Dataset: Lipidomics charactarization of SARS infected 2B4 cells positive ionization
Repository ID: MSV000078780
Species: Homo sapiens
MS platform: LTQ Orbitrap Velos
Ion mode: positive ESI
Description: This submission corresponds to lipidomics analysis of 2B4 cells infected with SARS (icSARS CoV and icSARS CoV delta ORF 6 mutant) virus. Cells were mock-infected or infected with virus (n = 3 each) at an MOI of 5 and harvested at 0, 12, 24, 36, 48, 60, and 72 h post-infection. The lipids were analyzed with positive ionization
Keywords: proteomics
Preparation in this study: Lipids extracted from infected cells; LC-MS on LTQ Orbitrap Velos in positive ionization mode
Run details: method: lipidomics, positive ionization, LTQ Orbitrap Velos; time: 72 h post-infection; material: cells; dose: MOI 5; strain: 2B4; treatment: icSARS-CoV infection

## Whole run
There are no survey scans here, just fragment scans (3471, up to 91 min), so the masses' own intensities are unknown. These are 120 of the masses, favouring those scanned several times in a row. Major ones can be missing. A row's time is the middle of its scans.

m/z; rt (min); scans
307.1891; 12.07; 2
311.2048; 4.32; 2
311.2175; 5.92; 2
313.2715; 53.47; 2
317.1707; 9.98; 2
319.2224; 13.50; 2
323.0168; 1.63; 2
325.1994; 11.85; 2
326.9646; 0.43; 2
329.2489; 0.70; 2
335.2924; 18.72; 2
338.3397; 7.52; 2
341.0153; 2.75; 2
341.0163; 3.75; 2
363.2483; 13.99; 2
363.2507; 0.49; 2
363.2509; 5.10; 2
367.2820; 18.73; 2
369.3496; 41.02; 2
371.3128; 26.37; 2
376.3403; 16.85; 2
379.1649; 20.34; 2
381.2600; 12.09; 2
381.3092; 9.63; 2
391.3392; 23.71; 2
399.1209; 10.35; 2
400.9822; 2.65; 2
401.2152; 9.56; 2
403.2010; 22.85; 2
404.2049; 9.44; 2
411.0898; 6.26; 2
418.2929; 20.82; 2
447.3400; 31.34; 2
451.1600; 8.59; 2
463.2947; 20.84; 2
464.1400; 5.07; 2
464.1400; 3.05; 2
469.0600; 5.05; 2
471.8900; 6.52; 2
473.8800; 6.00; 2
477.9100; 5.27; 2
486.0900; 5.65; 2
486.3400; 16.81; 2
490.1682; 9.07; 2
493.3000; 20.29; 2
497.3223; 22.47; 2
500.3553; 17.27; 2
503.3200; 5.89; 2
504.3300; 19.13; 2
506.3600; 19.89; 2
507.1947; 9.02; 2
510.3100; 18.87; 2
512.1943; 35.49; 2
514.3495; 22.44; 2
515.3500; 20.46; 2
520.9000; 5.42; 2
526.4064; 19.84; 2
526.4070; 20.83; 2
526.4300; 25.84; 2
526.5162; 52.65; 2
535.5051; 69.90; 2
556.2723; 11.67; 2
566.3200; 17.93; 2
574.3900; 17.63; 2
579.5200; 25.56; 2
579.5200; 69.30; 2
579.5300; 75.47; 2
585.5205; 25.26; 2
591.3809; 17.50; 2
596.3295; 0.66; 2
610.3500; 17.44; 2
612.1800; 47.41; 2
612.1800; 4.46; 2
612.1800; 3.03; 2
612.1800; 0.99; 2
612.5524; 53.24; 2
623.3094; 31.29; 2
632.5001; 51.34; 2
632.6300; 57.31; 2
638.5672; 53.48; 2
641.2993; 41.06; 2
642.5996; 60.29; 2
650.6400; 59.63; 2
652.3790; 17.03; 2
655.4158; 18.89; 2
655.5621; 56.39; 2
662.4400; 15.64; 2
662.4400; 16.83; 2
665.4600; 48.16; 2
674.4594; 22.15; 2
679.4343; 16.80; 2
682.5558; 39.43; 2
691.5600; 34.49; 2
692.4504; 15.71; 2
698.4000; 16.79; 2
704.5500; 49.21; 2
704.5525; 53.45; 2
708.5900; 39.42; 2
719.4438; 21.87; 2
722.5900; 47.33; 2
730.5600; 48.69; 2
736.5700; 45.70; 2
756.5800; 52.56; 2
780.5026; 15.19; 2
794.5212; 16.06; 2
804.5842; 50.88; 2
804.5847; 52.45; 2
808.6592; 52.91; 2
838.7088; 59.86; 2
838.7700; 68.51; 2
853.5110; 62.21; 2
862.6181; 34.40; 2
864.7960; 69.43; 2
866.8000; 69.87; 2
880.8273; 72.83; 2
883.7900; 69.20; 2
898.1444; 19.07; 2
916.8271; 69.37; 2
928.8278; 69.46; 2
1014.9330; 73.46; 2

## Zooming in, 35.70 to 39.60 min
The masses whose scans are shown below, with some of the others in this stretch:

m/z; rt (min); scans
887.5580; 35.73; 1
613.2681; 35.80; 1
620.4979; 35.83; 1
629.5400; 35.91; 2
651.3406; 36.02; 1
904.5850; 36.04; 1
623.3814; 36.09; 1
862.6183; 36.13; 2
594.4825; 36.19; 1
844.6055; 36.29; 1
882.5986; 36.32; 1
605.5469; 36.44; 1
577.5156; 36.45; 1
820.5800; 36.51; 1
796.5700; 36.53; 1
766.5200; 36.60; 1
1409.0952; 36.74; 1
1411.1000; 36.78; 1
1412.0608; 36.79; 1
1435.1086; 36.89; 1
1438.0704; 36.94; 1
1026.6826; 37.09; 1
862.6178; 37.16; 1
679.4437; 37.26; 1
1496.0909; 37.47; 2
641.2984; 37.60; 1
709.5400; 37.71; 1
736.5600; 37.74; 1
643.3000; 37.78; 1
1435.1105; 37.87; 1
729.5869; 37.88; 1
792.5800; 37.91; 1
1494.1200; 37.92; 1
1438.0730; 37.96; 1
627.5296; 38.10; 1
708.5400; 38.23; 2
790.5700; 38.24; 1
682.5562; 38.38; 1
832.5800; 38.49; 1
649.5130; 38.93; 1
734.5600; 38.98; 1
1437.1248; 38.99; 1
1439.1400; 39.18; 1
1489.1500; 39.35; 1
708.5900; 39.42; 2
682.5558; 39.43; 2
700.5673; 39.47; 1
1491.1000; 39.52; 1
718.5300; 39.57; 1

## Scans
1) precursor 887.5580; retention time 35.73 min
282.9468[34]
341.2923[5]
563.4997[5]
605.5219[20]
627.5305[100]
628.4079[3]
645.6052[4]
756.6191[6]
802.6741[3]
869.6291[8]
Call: Likely formula C47H83O13P ([M+H]+, ion C47H84O13P+). Confidence 0.79. Likely class: Glycerophospholipids.
Peaks:
627.5305 = C41H71O4+
605.5219 = C35H74O5P+
563.4997 = C36H67O4+
282.9468 = C6H4O11P+

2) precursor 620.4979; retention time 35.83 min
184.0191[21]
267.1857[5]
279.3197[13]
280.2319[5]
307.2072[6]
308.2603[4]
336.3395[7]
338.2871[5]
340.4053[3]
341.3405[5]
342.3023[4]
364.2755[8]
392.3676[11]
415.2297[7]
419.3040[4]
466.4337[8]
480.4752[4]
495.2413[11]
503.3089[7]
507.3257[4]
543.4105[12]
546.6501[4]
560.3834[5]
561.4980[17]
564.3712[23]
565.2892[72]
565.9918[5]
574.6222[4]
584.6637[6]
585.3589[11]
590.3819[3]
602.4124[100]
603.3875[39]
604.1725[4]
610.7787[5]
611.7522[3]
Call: The ion is C34H71NO6P+. This scan alone may not settle the call.

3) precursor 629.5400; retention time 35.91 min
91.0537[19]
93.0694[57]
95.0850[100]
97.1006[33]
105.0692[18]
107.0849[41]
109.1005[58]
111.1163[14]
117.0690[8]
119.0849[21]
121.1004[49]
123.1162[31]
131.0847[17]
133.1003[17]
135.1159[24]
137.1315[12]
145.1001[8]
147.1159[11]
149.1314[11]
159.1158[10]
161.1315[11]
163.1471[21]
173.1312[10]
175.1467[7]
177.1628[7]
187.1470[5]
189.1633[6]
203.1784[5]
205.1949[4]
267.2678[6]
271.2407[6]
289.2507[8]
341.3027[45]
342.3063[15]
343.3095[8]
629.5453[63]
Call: Tentative formulas, best first: C36H73N2O6+ 0.23. Fragments with one fitting formula: 173.1312 C13H17+, 163.1471 C12H19+, 161.1315 C12H17+, 159.1158 C12H15+, 149.1314 C11H17+, 147.1159 C11H15+, 145.1001 C11H13+, 137.1315 C10H17+, 135.1159 C10H15+, 133.1003 C10H13+, 131.0847 C10H11+, 123.1162 C9H15+, 121.1004 C9H13+, 119.0849 C9H11+, 117.0690 C9H9+, 111.1163 C8H15+, 109.1005 C8H13+, 107.0849 C8H11+, 105.0692 C8H9+, 97.1006 C7H13+, 95.0850 C7H11+, 93.0694 C7H9+, 91.0537 C7H7+. Commonly read as 91.0537 (benzyl or tropylium), though other structures fit.

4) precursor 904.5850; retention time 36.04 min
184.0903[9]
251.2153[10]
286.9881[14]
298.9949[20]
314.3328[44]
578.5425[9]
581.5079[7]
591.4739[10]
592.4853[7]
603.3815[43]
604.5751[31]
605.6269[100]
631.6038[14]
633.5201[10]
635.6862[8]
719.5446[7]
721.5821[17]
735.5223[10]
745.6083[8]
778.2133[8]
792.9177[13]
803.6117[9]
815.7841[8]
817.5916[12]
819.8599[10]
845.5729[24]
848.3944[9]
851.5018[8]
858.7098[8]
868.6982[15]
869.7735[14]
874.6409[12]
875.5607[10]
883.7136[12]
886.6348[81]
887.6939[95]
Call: Best ion formula, uncertain: C47H87NO13P+.

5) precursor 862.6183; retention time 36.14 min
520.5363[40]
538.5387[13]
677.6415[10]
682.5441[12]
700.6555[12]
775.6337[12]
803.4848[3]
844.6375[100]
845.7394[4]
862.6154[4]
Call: Best ion formula, uncertain: C46H88NO13+. This scan alone may not settle the call. Some main peaks are unassigned, so the spectrum may be mixed.

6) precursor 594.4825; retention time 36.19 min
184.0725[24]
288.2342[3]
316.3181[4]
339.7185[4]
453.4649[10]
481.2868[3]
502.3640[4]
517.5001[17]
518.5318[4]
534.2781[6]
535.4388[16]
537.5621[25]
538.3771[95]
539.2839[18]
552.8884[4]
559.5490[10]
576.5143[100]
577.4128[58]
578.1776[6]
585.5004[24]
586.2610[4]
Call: The ion is C32H69NO6P+. This scan alone may not settle the call. Some main peaks are unassigned, so the spectrum may be mixed.

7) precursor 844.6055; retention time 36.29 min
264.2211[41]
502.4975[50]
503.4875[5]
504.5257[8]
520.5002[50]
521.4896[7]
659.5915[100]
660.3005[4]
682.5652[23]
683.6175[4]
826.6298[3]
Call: Lipid: PS 40:2 (C46H86NO10P, [M+H]+).
Peaks:
659.5915 = C43H79O4+
521.4896 = C34H65O3+
502.4975 = C34H64NO+

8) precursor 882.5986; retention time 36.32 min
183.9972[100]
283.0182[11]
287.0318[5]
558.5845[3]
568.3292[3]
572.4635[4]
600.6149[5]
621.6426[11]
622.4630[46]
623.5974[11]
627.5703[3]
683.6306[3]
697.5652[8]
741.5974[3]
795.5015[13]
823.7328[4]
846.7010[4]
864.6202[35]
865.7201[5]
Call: Best ion formula, uncertain: C52H85NO8P+. This scan alone may not settle the call. Some main peaks are unassigned, so the spectrum may be mixed.

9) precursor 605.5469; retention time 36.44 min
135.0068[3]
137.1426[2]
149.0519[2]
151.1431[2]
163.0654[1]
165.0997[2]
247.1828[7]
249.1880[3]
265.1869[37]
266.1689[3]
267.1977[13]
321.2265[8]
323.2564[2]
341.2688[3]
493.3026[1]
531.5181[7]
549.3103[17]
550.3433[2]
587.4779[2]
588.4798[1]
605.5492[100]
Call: The ion is C39H73O4+. This scan alone may not settle the call.

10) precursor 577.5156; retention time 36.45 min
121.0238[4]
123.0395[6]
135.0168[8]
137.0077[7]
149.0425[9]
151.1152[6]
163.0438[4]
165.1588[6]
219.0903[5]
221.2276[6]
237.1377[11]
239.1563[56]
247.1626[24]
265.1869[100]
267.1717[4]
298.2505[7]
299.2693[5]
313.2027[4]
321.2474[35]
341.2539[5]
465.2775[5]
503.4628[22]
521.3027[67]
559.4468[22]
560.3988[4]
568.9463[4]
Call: Best ion formula, uncertain: C37H69O4+. This scan alone may not settle the call.

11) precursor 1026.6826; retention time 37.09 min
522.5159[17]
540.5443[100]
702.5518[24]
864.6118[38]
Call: Best ion formula, uncertain: C52H100NO18+. This scan alone may not settle the call. Some main peaks are unassigned, so the spectrum may be mixed.

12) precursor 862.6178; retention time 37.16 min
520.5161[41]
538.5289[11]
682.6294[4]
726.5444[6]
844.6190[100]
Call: Best ion formula, uncertain: C46H88NO13+. This scan alone may not settle the call.

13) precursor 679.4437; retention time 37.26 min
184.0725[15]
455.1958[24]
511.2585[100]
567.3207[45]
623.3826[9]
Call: Likely formula C42H63O5P ([M+H]+, ion C42H64O5P+). Confidence 0.81. Likely class: Organic phosphoric acids and derivatives.
Peaks:
623.3826 = C38H56O5P+ loss of C4H8
567.3207 = C34H48O5P+
511.2585 = C30H40O5P+
455.1958 = C26H32O5P+

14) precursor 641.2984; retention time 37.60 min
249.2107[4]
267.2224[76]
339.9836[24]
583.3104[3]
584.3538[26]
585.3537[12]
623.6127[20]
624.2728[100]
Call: Tentative formulas, best first: C36H44F3N2O3S+ 0.14. Precursor loses NH3 to 624.2728.

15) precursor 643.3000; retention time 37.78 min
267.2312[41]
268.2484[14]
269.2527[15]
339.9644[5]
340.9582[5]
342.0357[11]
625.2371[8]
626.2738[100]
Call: Tentative formulas, best first: C25H47N4O15+ 0.36. Precursor loses NH3 to 626.2738.

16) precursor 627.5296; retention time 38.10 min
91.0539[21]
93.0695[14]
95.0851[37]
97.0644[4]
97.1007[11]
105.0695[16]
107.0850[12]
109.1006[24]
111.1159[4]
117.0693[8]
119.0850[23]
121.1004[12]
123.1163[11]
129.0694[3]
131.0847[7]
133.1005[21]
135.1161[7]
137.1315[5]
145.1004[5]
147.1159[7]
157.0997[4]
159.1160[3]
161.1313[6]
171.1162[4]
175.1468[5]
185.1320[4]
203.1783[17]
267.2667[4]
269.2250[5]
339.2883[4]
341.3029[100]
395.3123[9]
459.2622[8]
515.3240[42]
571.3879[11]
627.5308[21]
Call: Best ion formula, uncertain: C41H71O4+.
Peaks:
627.5308 = C41H71O4+ precursor
395.3123 = C24H43O4+
341.3029 = C21H41O3+
339.2883 = C21H39O3+
269.2250 = C20H29+
203.1783 = C15H23+
185.1320 = C14H17+
175.1468 = C13H19+
171.1162 = C13H15+
161.1313 = C12H17+
157.0997 = C12H13+
147.1159 = C11H15+
145.1004 = C11H13+
137.1315 = C10H17+
135.1161 = C10H15+
133.1005 = C10H13+
131.0847 = C10H11+
123.1163 = C9H15+
121.1004 = C9H13+
119.0850 = C9H11+
117.0693 = C9H9+
109.1006 = C8H13+
107.0850 = C8H11+
105.0695 = C8H9+
97.1007 = C7H13+
95.0851 = C7H11+
93.0695 = C7H9+
91.0539 = C7H7+

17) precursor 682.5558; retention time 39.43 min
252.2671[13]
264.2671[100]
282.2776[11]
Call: Likely the lipid HexCer 34:1;O2 (C40H77NO8, [M+H-H2O]+). Confidence 0.81.
Peaks:
282.2776 = C18H36NO+
264.2671 = C18H34N+
252.2671 = C17H34N+

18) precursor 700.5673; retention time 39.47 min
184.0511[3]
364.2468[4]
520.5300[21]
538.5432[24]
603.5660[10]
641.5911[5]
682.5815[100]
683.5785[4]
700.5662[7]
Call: Best ion formula, uncertain: C40H78NO8+. This ion alone may not settle the call. Some main peaks are unassigned, so the spectrum may be mixed.

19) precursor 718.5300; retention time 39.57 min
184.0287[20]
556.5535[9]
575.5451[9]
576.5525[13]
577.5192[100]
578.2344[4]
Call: Fragments are those of a phosphatidylethanolamine. Mass fits PE 34:1, C39H76NO8P, as [M+H]+.

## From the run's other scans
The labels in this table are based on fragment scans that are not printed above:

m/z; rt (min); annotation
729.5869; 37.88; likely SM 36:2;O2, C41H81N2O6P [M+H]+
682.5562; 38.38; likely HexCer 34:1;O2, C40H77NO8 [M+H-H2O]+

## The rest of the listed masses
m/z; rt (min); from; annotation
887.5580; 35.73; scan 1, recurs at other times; probably C47H83O13P [M+H]+ (perhaps background, or a peak's tail)
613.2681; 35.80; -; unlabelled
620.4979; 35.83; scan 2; probably C34H71NO6P+
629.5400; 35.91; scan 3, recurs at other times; unlabelled (perhaps background, or a peak's tail)
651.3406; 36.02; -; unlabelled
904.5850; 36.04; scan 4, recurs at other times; tentatively C47H87NO13P+ (perhaps background, or a peak's tail)
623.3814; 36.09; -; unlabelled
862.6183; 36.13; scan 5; tentatively C46H88NO13+ (the spectrum may be mixed)
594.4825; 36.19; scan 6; probably C32H69NO6P+ (the spectrum may be mixed)
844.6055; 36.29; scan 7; PS 40:2, C46H86NO10P [M+H]+
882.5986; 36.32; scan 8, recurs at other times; tentatively C52H85NO8P+ (the spectrum may be mixed) (perhaps background, or a peak's tail)
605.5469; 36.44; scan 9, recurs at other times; probably C39H73O4+ (perhaps background, or a peak's tail)
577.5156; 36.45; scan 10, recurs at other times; tentatively C37H69O4+ (perhaps background, or a peak's tail)
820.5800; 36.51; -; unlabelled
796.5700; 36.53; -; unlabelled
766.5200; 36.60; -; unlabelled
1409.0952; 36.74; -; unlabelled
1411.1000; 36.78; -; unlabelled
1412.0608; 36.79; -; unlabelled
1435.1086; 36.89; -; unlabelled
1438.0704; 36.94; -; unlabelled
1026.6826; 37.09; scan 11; tentatively C52H100NO18+ (the spectrum may be mixed)
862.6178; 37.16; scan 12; tentatively C46H88NO13+
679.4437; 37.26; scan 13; probably C42H63O5P [M+H]+
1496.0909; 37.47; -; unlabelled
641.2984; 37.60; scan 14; unlabelled
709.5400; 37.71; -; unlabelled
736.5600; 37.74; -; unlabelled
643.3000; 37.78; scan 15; unlabelled
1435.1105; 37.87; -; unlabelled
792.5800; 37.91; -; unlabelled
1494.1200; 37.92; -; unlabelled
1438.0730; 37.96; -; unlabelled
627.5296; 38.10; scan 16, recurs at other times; tentatively C41H71O4+ (perhaps background, or a peak's tail)
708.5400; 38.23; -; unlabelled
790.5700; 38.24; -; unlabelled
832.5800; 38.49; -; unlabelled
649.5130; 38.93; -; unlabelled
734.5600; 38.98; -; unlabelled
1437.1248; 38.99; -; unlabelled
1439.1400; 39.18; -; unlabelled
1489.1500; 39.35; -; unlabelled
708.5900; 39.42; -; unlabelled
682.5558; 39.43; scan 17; likely HexCer 34:1;O2, C40H77NO8 [M+H-H2O]+
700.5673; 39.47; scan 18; tentatively C40H78NO8+ (the spectrum may be mixed)
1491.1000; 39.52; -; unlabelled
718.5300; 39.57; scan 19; PE 34:1, C39H76NO8P [M+H]+